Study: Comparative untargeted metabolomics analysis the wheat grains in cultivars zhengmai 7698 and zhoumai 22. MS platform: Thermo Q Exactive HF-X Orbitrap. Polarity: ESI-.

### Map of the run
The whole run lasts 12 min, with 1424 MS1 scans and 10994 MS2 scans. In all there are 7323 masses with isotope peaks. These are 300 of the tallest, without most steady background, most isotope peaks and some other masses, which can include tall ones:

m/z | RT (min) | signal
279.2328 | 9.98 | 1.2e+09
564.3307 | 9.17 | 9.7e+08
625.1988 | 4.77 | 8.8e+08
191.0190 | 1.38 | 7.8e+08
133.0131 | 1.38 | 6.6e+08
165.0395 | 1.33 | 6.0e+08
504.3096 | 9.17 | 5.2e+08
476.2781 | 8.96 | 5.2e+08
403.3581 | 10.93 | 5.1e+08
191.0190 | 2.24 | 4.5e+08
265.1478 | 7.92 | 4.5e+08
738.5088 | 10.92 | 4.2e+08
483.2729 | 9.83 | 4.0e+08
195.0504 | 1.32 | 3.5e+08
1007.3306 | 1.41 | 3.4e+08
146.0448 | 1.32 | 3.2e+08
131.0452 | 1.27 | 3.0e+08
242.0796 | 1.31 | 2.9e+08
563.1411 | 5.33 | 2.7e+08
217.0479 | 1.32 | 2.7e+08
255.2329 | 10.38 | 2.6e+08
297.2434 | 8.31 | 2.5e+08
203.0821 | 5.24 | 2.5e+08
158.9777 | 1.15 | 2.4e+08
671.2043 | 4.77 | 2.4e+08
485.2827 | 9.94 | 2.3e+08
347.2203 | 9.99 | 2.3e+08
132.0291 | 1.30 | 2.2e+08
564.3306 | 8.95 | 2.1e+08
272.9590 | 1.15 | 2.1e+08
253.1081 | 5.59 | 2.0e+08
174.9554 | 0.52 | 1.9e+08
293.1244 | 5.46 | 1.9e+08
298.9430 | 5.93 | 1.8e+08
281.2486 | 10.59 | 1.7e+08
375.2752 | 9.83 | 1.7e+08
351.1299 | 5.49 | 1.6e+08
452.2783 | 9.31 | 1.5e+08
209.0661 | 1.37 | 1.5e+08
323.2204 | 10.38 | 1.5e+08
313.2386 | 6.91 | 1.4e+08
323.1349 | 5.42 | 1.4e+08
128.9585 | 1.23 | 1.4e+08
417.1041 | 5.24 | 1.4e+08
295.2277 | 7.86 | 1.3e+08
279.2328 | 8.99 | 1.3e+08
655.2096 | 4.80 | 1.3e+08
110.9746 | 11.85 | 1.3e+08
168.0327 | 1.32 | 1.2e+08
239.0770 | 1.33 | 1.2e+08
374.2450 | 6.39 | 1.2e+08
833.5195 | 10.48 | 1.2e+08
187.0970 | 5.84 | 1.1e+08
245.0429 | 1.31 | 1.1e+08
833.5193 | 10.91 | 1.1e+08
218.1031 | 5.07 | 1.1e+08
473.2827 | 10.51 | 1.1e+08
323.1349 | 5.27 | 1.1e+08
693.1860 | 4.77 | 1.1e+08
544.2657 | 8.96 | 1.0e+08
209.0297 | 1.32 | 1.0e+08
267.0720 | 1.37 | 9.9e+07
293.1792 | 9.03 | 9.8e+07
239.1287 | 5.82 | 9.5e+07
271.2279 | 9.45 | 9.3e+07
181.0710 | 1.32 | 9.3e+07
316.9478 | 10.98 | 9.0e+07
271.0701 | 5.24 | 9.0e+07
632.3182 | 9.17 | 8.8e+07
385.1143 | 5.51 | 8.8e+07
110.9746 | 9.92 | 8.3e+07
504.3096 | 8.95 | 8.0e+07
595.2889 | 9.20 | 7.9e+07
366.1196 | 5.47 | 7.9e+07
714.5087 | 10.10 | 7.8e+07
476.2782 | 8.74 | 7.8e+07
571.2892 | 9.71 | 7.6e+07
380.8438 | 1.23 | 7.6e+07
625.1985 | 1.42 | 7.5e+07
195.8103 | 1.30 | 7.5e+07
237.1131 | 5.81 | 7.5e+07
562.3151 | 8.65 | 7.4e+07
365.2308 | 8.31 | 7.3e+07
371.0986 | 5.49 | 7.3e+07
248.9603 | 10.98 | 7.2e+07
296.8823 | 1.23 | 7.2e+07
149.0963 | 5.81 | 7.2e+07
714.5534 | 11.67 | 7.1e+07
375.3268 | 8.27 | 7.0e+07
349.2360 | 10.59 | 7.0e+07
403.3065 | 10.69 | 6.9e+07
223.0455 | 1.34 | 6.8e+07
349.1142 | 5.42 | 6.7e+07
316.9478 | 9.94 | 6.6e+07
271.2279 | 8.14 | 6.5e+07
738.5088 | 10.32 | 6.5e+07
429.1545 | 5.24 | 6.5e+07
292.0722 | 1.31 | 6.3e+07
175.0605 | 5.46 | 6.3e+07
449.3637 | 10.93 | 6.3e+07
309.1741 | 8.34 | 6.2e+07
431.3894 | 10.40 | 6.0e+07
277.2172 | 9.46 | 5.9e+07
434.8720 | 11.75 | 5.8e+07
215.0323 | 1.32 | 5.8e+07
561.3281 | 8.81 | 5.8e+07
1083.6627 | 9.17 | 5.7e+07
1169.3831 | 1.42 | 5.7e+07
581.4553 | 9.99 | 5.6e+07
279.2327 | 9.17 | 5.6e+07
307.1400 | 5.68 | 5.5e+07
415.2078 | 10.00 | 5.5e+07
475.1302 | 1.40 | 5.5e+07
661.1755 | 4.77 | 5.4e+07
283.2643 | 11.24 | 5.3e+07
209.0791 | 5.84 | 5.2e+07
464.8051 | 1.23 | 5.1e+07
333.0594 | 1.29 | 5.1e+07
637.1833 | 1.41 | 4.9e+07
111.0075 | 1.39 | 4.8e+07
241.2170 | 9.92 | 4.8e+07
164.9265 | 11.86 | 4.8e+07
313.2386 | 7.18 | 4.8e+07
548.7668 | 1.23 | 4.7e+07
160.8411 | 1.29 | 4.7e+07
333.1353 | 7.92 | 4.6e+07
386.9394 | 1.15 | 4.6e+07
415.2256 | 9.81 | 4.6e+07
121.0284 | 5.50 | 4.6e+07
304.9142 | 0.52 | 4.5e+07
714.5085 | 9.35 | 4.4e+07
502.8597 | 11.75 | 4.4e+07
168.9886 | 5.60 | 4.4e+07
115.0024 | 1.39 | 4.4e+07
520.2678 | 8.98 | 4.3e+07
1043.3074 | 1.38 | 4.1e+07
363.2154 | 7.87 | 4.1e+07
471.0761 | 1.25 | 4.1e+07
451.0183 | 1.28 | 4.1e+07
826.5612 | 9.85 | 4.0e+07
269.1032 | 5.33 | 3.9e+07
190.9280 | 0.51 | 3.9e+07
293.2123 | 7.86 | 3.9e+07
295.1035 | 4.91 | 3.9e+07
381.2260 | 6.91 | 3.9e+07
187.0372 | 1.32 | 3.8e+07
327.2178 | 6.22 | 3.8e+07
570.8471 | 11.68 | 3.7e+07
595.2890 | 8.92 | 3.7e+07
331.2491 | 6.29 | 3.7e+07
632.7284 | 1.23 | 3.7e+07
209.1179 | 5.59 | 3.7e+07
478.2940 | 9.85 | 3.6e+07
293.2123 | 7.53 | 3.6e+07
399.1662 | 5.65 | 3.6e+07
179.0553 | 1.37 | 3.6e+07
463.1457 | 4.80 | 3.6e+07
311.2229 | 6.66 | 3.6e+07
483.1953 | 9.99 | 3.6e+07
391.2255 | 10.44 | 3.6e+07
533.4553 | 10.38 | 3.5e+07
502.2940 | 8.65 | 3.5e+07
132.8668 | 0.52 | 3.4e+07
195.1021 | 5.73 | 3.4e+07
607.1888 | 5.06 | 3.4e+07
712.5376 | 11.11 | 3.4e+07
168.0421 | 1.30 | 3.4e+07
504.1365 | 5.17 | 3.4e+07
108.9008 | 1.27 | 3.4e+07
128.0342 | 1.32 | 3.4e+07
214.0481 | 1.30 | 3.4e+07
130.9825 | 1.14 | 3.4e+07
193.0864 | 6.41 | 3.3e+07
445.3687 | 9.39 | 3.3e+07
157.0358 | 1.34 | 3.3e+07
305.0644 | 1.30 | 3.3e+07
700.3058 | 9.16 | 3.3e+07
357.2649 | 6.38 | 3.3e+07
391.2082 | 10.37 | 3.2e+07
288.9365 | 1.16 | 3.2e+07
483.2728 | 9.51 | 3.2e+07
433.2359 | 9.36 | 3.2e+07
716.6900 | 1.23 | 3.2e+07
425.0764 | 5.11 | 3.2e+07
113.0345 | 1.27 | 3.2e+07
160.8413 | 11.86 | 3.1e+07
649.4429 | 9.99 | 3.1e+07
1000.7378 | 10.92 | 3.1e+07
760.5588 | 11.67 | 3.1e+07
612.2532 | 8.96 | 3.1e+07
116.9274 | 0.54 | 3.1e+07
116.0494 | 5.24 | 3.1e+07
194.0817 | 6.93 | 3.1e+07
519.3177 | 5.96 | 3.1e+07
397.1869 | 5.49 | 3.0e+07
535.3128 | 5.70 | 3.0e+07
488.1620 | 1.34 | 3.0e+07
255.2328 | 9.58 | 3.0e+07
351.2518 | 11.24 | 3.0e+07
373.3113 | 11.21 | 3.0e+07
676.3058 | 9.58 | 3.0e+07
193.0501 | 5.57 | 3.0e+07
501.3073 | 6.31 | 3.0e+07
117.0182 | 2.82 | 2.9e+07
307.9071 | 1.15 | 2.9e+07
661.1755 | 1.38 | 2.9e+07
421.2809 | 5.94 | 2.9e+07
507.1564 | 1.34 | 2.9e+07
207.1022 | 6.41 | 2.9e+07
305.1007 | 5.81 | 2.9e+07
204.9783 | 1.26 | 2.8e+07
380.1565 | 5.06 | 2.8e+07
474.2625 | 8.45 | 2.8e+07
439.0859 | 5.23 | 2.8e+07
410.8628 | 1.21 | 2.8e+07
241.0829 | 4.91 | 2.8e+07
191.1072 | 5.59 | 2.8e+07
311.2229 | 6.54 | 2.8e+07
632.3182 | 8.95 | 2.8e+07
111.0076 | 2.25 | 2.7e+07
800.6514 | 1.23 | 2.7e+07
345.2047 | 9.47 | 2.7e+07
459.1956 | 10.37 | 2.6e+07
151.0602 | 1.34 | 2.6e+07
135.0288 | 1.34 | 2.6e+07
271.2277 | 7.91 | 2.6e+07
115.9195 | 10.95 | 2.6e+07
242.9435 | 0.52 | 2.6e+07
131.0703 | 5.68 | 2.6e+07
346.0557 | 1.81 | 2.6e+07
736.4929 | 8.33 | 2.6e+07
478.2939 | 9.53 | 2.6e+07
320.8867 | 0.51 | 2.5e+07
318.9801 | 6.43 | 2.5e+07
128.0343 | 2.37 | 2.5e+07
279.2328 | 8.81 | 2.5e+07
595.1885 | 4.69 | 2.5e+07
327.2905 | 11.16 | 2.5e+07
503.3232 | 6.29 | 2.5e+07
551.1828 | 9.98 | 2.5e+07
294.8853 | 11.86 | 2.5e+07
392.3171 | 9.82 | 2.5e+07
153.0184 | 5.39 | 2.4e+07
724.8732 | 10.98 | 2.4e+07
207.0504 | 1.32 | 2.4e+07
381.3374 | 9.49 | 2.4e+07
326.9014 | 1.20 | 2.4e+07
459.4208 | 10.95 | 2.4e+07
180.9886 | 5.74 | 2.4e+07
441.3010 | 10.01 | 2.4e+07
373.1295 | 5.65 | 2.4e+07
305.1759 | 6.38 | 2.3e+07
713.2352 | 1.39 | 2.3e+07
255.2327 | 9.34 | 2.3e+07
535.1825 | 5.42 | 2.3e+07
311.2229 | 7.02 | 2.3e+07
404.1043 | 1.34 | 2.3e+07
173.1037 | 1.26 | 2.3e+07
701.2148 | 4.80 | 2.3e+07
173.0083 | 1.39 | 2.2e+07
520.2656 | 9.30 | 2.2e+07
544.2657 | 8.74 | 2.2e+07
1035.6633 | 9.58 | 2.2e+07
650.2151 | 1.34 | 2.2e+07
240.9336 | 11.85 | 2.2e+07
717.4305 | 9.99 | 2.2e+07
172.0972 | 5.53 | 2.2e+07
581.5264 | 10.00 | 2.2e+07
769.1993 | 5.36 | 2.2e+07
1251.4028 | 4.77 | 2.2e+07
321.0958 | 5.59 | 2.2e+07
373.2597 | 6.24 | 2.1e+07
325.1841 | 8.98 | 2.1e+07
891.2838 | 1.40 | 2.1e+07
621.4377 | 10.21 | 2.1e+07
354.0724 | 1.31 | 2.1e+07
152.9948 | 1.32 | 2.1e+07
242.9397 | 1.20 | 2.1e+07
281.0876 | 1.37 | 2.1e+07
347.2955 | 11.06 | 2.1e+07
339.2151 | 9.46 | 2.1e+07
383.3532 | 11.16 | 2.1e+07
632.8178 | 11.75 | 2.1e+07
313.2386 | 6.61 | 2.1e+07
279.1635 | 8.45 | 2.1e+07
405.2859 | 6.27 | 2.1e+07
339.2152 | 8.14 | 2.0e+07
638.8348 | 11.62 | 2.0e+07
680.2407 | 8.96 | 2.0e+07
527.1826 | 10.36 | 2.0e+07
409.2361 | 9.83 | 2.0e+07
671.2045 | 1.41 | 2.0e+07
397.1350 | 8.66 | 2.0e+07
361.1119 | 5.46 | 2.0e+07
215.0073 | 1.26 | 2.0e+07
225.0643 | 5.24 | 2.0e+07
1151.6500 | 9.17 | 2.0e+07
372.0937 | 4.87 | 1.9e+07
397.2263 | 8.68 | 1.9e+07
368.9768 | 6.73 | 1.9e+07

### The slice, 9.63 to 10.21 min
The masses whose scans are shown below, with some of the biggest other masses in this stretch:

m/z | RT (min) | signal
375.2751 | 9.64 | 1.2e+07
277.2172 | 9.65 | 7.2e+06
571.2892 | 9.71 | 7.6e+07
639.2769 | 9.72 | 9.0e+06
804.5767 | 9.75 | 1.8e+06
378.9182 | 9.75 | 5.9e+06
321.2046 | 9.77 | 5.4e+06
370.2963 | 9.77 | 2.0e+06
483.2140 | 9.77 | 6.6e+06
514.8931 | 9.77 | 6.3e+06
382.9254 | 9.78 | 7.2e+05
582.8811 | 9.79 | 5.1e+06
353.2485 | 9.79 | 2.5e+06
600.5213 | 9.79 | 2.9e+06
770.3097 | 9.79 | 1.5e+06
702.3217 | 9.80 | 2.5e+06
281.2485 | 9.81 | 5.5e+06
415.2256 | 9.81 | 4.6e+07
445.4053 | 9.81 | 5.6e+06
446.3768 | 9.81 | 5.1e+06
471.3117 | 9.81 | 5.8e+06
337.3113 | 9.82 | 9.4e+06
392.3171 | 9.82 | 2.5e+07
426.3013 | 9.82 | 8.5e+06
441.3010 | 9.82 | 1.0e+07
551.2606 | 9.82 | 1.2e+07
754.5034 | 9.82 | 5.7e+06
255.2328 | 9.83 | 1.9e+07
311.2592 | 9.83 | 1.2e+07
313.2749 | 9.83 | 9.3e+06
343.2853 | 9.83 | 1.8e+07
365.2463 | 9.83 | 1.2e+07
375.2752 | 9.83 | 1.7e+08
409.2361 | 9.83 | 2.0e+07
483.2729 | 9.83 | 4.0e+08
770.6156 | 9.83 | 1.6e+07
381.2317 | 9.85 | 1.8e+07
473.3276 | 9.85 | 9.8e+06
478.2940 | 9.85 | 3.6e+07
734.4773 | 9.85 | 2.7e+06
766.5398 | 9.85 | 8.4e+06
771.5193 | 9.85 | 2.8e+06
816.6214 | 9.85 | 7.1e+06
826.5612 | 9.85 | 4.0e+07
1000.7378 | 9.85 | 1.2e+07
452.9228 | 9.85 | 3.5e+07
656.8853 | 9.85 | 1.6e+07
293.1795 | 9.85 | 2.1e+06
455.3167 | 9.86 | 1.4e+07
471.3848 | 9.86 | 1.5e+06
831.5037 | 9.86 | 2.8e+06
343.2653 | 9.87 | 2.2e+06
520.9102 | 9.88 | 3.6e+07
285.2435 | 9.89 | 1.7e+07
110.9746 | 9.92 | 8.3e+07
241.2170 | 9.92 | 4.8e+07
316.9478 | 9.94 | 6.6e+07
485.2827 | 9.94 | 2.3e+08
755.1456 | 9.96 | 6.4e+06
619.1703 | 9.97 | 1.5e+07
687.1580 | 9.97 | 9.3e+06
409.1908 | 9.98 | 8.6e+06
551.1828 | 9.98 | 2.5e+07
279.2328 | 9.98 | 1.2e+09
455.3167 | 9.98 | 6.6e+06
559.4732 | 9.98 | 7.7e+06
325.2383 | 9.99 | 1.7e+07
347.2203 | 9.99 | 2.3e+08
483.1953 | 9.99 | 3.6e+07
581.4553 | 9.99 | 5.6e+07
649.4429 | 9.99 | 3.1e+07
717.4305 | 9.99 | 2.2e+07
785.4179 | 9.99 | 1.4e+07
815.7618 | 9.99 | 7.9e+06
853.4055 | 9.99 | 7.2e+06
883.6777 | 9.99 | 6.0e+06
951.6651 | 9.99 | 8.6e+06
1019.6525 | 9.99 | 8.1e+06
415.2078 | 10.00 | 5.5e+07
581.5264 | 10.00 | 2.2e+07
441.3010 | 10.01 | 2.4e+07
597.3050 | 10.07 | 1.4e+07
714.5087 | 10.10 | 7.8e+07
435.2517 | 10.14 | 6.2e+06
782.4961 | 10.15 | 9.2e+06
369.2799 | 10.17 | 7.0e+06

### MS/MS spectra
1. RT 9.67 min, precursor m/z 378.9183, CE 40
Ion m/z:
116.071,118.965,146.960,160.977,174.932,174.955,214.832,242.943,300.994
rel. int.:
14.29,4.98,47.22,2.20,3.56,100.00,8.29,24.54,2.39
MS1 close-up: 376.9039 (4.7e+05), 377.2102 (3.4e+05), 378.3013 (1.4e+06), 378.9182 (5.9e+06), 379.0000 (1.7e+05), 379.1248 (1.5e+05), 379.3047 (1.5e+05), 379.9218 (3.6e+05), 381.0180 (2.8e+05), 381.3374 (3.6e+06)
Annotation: Reads as inorganic or metal-containing ion.

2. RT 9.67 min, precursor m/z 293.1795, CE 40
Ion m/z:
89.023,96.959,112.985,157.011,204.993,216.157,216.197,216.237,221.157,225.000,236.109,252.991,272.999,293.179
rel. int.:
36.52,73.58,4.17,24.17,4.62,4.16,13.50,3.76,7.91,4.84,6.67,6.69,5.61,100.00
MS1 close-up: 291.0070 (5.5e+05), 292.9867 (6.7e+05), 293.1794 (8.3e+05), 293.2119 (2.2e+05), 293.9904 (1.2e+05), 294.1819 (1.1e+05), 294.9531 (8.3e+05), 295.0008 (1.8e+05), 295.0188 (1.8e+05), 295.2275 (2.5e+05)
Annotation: Tentative formulas, best first: C14H29O4S- 0.43. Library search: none. The spectrum may be mixed.

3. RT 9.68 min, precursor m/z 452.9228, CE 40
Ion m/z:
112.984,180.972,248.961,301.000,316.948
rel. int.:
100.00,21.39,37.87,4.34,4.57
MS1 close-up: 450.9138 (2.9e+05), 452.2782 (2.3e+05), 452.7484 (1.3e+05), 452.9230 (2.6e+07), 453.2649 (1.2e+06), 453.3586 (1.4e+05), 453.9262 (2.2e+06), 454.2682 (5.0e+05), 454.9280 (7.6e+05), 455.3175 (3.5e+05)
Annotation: Reads as inorganic or metal-containing ion.

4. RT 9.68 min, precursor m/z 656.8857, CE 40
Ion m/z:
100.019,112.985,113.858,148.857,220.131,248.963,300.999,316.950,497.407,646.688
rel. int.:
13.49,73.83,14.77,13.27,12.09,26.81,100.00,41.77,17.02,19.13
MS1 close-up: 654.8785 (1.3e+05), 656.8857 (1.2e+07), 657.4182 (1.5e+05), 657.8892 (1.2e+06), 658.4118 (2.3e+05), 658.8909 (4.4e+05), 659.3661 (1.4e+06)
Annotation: Reads as inorganic or metal-containing ion.

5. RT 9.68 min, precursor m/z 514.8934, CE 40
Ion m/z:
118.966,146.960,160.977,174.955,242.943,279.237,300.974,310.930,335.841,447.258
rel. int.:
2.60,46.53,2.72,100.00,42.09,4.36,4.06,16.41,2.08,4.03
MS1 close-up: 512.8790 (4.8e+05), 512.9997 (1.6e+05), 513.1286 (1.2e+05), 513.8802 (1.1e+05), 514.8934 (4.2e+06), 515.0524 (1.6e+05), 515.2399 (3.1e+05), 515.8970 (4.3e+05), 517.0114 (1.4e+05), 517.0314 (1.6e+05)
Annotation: Reads as inorganic or metal-containing ion. This scan alone may not settle the call.

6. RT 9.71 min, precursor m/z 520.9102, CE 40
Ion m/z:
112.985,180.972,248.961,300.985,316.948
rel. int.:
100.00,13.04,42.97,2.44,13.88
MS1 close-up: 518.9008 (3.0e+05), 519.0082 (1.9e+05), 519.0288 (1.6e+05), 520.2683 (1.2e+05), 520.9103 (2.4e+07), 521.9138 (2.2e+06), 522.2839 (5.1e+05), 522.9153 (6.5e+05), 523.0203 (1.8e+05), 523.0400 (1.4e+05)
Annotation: Reads as inorganic or metal-containing ion.

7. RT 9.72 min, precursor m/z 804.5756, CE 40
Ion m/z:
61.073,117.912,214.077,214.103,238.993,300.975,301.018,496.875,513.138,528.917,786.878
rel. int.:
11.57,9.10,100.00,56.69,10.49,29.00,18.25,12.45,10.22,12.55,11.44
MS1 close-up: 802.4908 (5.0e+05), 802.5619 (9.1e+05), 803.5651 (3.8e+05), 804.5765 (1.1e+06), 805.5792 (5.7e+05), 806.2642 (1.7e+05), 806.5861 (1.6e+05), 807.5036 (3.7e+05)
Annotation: Ion formula C43H83NO10P-; adduct and structure open.

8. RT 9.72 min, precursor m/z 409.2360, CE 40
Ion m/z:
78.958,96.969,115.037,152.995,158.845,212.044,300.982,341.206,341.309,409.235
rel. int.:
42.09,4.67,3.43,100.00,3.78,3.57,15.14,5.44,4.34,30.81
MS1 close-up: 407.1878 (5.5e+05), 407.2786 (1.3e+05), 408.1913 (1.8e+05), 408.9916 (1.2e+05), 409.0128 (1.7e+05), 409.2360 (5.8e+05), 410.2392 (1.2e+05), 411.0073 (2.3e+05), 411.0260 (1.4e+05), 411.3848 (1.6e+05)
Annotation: Probably LPA 16:0, C19H39O7P, as [M-H]-.
Peaks:
  m/z 78.958 O3P-
  m/z 96.969 H2O4P-
  m/z 152.995 C3H6O5P-
  m/z 341.206 C15H34O6P- loss of C4H4O
  m/z 409.235 precursor

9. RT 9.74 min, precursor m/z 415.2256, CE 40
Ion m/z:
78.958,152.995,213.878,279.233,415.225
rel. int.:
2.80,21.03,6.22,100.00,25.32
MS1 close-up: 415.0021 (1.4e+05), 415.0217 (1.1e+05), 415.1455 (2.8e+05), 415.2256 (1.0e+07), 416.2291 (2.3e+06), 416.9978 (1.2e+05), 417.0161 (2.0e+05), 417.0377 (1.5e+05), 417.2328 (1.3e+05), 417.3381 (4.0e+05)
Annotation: Tentative composition C21H36O6P-. Another ion of the same compound would help confirm this.

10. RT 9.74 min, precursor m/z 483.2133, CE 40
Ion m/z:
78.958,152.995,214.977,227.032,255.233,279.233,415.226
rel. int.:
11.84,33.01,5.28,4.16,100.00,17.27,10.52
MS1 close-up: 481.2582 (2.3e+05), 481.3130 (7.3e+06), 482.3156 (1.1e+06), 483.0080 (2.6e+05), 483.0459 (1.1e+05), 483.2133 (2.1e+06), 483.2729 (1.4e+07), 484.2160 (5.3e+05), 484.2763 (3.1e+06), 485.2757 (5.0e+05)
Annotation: Tentative composition C22H37NaO8P-. Another ion of the same compound would help confirm this. The spectrum may be mixed.

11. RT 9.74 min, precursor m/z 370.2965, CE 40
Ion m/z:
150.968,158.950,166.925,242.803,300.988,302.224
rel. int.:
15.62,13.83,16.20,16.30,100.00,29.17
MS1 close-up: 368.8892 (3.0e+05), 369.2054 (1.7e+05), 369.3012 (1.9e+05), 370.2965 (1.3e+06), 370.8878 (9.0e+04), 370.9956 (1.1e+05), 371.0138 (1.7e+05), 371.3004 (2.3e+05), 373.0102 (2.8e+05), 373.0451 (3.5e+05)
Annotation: Tentative composition C21H40NO4-. Much of the strong signal is not assigned to this ion.

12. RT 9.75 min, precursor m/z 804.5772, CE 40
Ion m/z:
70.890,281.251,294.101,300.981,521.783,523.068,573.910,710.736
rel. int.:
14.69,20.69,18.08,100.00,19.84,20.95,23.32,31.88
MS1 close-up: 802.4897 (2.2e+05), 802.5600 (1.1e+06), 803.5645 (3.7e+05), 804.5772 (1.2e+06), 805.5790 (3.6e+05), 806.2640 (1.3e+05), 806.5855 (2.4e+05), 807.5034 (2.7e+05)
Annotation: Tentative composition C43H83NO10P-. Much of the strong signal is not assigned to this ion.

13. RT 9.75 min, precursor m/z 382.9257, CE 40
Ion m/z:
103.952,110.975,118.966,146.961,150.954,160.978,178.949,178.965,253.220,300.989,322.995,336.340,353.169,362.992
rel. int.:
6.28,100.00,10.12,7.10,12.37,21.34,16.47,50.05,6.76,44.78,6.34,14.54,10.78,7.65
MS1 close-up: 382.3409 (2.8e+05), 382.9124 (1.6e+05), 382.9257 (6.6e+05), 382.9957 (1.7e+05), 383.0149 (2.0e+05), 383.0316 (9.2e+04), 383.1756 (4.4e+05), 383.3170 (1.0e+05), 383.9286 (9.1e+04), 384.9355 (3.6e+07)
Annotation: Reads as inorganic or metal-containing ion. The spectrum may be mixed.

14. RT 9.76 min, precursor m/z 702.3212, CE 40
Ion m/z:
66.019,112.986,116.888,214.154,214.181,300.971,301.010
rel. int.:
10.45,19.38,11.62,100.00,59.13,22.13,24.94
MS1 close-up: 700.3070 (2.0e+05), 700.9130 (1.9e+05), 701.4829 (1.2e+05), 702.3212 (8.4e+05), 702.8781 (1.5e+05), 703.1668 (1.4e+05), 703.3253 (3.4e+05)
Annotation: Tentative formulas, best first: C40H46F2N3O4S- 0.83. Top candidate: [M-H]- of C40H47F2N3O4S. If C40H46F2N3O4S-: fragment formulas: 214.181 C12H24NO2-, 214.154 C10H20N3O2-, 112.986 C5H2FS-. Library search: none.

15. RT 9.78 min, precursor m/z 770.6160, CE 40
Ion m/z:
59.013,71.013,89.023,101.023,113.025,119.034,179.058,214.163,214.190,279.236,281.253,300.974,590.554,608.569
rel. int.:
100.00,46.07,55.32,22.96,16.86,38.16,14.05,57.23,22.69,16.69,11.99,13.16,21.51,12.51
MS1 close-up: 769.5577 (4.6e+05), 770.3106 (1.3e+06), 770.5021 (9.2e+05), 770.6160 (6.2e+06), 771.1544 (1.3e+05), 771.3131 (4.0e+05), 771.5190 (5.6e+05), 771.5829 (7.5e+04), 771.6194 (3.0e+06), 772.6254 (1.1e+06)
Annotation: Likely formula C44H85NO9 ([M-H]-, ion C44H84NO9-). This scan alone may not settle the call.
Peaks:
  m/z 59.013 C2H3O2-
  m/z 71.013 C3H3O2-
  m/z 89.023 C3H5O3-
  m/z 101.023 C4H5O3-
  m/z 119.034 C4H7O4-
  m/z 179.058 C9H9NO3-•

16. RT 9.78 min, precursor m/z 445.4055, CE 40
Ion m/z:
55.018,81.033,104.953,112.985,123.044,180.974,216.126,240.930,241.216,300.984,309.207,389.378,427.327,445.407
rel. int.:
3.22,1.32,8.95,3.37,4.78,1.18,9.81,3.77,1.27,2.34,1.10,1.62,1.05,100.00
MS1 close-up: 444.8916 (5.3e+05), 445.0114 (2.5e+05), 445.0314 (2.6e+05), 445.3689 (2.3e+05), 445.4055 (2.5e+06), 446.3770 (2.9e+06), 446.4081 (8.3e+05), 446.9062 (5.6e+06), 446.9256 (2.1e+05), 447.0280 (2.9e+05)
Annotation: No formula scored well. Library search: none.

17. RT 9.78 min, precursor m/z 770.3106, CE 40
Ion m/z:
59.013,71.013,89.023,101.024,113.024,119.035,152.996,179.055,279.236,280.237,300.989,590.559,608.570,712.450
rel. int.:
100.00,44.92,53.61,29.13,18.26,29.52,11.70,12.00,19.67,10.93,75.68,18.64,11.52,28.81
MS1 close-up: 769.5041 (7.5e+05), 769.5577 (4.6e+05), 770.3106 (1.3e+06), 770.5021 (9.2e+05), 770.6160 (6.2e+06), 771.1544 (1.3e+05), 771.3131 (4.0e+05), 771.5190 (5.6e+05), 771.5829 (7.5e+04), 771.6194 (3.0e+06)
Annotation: No formula scored well. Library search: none. The spectrum may be mixed.

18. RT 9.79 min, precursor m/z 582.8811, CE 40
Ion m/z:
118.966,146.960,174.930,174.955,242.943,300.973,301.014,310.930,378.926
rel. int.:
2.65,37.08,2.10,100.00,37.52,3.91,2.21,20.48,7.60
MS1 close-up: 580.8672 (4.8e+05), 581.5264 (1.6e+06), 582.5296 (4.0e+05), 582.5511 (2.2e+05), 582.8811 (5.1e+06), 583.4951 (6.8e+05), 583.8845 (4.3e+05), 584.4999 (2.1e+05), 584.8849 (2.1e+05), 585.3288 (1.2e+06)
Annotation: Reads as inorganic or metal-containing ion.

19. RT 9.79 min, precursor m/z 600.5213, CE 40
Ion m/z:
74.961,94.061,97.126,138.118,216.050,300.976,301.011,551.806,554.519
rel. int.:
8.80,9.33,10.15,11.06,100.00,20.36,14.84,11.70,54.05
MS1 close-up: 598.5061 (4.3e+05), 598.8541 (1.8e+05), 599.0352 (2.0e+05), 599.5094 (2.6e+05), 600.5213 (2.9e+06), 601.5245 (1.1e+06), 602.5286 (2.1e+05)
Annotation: Tentative composition C35H70NO6-.

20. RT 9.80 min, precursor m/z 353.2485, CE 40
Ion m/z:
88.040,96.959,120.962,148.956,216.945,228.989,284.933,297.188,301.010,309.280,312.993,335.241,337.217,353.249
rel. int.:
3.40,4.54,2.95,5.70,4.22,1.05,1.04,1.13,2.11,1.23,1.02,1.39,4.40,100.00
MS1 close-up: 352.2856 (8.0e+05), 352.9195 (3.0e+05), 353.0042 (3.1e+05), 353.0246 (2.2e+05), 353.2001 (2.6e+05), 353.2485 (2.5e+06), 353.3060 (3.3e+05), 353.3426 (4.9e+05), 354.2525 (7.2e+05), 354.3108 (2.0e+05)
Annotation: No formula scored well. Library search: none.

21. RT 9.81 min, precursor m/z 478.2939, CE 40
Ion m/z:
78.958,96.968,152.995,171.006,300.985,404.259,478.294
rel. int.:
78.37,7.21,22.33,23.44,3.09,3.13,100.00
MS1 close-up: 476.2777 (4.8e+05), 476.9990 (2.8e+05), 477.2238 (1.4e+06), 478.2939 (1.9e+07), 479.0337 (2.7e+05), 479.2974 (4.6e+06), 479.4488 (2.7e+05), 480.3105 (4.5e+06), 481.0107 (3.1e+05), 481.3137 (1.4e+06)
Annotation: Tentative formulas, best first: C23H45NO7P- 0.89. Top candidate: [M-H]- of C23H46NO7P. If C23H45NO7P-: assigned product ions: 171.006 C3H8O6P-, 152.995 C3H6O5P-, 96.968 H2O4P-, 78.958 O3P-. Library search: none.

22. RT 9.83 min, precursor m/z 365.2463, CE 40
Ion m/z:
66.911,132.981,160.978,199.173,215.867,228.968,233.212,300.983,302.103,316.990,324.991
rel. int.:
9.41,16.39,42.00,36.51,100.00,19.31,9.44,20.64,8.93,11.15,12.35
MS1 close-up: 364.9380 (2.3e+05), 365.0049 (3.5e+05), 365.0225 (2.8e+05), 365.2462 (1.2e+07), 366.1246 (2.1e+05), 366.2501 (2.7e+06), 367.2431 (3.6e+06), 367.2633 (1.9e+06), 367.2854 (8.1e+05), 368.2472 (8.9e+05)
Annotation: Tentative composition C19H38ClO4-. Another ion of the same compound would help confirm this. Much of the strong signal is not assigned to this ion.

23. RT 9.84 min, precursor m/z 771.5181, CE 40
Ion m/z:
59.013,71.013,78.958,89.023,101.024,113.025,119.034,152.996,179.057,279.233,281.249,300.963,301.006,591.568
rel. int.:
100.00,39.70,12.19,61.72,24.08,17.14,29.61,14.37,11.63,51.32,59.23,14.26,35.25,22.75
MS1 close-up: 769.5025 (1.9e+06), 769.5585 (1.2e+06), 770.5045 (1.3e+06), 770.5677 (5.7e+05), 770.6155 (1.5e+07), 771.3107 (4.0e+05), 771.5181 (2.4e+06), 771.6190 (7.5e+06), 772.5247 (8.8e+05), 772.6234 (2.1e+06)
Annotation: No formula scored well. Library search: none. The spectrum may be mixed.

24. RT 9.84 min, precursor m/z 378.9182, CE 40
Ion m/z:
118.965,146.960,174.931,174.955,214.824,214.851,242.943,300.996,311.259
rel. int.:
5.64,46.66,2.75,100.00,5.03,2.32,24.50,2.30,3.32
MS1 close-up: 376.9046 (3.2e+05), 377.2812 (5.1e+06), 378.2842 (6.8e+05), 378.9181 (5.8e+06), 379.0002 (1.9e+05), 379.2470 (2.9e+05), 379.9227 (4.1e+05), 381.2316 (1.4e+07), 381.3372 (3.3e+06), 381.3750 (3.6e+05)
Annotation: Reads as inorganic or metal-containing ion.

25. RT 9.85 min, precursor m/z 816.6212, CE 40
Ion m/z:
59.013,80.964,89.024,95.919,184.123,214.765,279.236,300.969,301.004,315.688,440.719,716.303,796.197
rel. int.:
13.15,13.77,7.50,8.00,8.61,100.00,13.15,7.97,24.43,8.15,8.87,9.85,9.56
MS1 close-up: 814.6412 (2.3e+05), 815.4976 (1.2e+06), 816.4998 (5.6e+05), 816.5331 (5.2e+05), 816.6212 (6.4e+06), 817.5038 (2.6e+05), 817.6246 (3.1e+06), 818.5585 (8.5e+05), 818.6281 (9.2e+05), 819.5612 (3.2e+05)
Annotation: Comes out with scan 15, and the two masses fit one molecule, C44H85NO9, as [M-H]- there and [M+HCOO]- here. That would make the ion C45H86NO11-.

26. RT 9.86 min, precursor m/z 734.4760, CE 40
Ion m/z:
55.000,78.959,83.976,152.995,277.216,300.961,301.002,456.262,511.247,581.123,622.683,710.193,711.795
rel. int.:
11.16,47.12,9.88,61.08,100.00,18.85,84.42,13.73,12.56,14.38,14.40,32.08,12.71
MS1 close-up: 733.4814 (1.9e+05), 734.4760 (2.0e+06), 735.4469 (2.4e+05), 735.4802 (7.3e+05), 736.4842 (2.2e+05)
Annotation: Likely formula C41H70NO8P ([M-H]-, ion C41H69NO8P-). This scan alone may not settle the call.
Candidates for C41H70NO8P [M-H]-, with the chance of each:
  CCC=CCC=CCC=CCCCCCCCC(=O)OCC(O)COP(=O)(O)OCCNC(=O)CCCCC=CCC=CCC=CCCCCC, p=0.20
  not listed, p=0.80
Peaks:
  m/z 78.959 O3P-
  m/z 152.995 C3H6O5P-
  m/z 277.216 C18H29O2-
  m/z 456.262 C27H39NO3P-

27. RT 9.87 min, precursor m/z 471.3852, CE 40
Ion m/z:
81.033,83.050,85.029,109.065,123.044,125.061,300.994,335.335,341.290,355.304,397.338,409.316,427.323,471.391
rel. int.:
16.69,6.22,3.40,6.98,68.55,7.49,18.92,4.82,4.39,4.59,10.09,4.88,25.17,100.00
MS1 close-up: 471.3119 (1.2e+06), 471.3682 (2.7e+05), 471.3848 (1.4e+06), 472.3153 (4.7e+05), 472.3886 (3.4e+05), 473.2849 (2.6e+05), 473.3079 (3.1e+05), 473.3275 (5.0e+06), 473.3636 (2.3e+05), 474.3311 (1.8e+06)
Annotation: No formula scored well. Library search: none. The spectrum may be mixed.

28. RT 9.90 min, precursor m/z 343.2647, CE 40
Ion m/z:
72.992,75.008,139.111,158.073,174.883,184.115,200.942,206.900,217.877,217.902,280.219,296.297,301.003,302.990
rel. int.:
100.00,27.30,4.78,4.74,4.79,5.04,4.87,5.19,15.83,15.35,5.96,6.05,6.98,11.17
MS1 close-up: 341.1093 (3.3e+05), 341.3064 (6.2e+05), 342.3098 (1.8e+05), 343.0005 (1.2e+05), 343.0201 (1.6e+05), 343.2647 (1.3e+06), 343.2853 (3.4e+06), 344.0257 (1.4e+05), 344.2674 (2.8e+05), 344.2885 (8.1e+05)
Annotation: No formula scored well. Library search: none. The spectrum may be mixed.

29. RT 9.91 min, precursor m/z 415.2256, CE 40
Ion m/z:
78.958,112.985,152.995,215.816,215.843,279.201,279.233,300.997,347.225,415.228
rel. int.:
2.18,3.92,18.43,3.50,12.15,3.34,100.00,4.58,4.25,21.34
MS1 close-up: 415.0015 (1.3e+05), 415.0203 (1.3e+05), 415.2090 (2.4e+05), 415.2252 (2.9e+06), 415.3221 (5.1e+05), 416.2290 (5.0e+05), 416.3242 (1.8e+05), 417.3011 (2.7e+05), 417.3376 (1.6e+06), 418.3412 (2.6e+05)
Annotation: Tentative composition C21H36O6P-. Another ion of the same compound would help confirm this.

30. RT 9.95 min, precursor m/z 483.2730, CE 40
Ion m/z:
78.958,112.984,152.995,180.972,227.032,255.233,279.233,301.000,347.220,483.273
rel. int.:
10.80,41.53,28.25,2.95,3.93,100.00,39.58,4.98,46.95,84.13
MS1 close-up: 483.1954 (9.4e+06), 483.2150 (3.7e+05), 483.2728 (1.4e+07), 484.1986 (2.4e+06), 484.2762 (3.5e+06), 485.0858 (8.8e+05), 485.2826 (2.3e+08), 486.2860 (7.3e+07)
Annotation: Lipid: LPG 16:0 (C22H45O9P, [M-H]-).
Peaks:
  m/z 78.958 O3P-
  m/z 152.995 C3H6O5P-
  m/z 347.220 C21H31O4-
  m/z 483.273 precursor

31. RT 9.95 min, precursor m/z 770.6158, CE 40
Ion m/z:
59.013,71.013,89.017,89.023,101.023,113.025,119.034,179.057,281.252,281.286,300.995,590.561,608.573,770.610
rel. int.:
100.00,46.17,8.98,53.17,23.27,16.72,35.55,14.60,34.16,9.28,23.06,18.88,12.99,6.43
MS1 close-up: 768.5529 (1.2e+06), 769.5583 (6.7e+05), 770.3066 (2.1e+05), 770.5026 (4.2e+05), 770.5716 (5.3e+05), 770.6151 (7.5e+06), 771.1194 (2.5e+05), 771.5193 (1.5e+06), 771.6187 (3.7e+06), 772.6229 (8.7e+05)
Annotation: Probably HexCer 38:1;O3, C44H85NO9, as [M-H]-.
Peaks:
  m/z 59.013 C2H3O2-
  m/z 71.013 C3H3O2-
  m/z 89.023 C3H5O3-
  m/z 101.023 C4H5O3-
  m/z 119.034 C4H7O4-
  m/z 179.057 C9H9NO3-•
  m/z 590.561 C42H72N-
  m/z 608.573 C42H74NO-
  m/z 770.610 precursor

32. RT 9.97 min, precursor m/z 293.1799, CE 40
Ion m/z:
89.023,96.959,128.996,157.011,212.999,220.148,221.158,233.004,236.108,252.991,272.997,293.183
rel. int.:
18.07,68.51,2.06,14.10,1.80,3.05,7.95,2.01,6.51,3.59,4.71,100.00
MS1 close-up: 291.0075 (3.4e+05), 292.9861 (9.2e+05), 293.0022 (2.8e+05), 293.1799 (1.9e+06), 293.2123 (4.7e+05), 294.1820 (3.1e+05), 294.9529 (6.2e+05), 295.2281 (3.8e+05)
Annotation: Tentative formulas, best first: C14H29O4S- 0.22. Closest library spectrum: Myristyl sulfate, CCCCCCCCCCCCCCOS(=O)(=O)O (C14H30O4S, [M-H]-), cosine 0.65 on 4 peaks; too weak to name it.

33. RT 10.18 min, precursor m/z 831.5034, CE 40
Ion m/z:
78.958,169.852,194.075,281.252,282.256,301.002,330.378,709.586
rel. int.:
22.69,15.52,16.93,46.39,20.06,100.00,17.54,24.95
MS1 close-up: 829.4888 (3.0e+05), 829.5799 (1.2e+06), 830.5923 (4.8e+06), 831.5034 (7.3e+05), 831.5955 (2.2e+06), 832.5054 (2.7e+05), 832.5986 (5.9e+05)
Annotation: Ion formula C43H76O13P-; adduct and structure open. This scan alone may not settle the call. The spectrum may be mixed.

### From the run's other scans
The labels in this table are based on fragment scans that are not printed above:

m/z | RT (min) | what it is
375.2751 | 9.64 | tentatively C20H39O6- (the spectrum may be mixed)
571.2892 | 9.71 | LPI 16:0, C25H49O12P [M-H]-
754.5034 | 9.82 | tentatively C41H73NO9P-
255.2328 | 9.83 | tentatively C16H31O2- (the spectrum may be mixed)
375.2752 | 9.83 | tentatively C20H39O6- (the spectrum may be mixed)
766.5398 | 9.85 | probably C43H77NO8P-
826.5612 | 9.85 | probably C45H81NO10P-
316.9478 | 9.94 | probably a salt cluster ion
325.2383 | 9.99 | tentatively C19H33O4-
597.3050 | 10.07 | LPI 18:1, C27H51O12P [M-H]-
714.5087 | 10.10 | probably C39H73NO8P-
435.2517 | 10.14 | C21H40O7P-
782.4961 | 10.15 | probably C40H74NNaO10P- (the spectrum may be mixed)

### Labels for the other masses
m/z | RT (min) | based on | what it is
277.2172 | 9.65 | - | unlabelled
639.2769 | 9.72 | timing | probably [M-H+HCOONa]- of the molecule that gives 571.2892 (LPI 16:0)
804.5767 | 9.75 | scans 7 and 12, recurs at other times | probably C43H83NO10P- (perhaps background, or a peak's tail)
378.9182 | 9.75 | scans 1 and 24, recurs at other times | probably an inorganic or metal-containing ion (perhaps background, or a peak's tail)
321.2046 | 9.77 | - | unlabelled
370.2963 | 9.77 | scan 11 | tentatively C21H40NO4- (the spectrum may be mixed)
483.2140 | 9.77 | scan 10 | tentatively C22H37NaO8P- (the spectrum may be mixed)
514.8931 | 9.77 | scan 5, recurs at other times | probably an inorganic or metal-containing ion (perhaps background, or a peak's tail)
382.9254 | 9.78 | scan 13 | probably an inorganic or metal-containing ion
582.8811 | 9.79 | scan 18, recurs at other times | probably an inorganic or metal-containing ion (perhaps background, or a peak's tail)
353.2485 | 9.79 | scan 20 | unlabelled
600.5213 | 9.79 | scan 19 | tentatively C35H70NO6-
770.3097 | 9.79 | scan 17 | unlabelled
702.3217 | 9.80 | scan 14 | unlabelled
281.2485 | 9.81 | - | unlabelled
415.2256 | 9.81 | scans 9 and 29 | tentatively C21H36O6P-
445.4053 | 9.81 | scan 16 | unlabelled
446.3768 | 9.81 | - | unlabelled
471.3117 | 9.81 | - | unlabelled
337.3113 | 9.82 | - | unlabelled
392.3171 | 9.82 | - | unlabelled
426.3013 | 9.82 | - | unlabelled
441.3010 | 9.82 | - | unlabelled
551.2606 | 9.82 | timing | probably [M-H+HCOONa]- of the molecule that gives 483.2729 (LPG 16:0)
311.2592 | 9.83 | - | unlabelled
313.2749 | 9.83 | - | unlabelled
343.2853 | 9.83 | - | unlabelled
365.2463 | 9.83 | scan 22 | tentatively C19H38ClO4- (the spectrum may be mixed)
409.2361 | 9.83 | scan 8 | likely LPA 16:0, C19H39O7P [M-H]-
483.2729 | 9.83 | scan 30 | LPG 16:0, C22H45O9P [M-H]-
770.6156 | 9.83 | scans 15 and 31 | likely HexCer 38:1;O3, C44H85NO9 [M-H]-
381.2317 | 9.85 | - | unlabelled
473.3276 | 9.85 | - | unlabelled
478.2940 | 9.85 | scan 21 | unlabelled
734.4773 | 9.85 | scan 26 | probably C41H70NO8P [M-H]-
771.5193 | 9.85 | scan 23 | unlabelled
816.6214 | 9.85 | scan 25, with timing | probably [M+HCOO]- of the molecule that gives 770.6156 (likely HexCer 38:1;O3)
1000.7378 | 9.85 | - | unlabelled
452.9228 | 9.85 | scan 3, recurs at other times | probably an inorganic or metal-containing ion (perhaps background, or a peak's tail)
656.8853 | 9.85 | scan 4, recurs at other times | probably an inorganic or metal-containing ion (perhaps background, or a peak's tail)
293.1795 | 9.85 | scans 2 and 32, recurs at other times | unlabelled (perhaps background, or a peak's tail)
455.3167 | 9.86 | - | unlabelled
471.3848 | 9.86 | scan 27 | unlabelled
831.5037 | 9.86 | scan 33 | probably C43H76O13P- (the spectrum may be mixed)
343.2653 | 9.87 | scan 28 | unlabelled
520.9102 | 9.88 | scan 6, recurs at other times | probably an inorganic or metal-containing ion (perhaps background, or a peak's tail)
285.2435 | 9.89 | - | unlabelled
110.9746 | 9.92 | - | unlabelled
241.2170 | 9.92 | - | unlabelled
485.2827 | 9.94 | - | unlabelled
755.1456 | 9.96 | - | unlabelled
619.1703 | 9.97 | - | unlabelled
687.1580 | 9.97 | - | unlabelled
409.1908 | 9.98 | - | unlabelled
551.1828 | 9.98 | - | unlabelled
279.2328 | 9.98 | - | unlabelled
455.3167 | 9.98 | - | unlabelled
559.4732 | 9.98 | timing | probably [2M-H]- of the molecule that gives 325.2383 (tentatively C18H32O2)
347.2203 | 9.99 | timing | probably [M-H+HCOONa]- of the molecule that gives 325.2383 (tentatively C18H32O2)
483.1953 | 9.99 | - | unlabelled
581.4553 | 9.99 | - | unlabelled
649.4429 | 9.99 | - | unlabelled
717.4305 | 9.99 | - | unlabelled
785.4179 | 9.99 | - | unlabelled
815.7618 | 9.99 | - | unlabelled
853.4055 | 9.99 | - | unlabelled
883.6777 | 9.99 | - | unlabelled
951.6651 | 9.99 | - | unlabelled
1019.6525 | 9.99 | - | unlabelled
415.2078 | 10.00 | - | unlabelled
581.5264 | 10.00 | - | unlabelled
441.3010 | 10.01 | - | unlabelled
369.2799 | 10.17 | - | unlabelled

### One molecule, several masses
- At 9.71 min, 2 masses probably come from one molecule, LPI 16:0 (C25H49O12P): 571.2892 [M-H]- and 639.2769 [M-H+HCOONa]-.
- At 9.83 min, 2 masses probably come from one molecule, LPG 16:0 (C22H45O9P): 483.2729 [M-H]- and 551.2606 [M-H+HCOONa]-.
- At 9.83 min, 2 masses probably come from one molecule, likely HexCer 38:1;O3 (C44H85NO9): 770.6156 [M-H]- and 816.6214 [M+HCOO]-.
- At 9.99 min, 3 masses probably come from one molecule, C18H32O2: 325.2383 [M+HCOO]-, 347.2203 [M-H+HCOONa]- and 559.4732 [2M-H]-.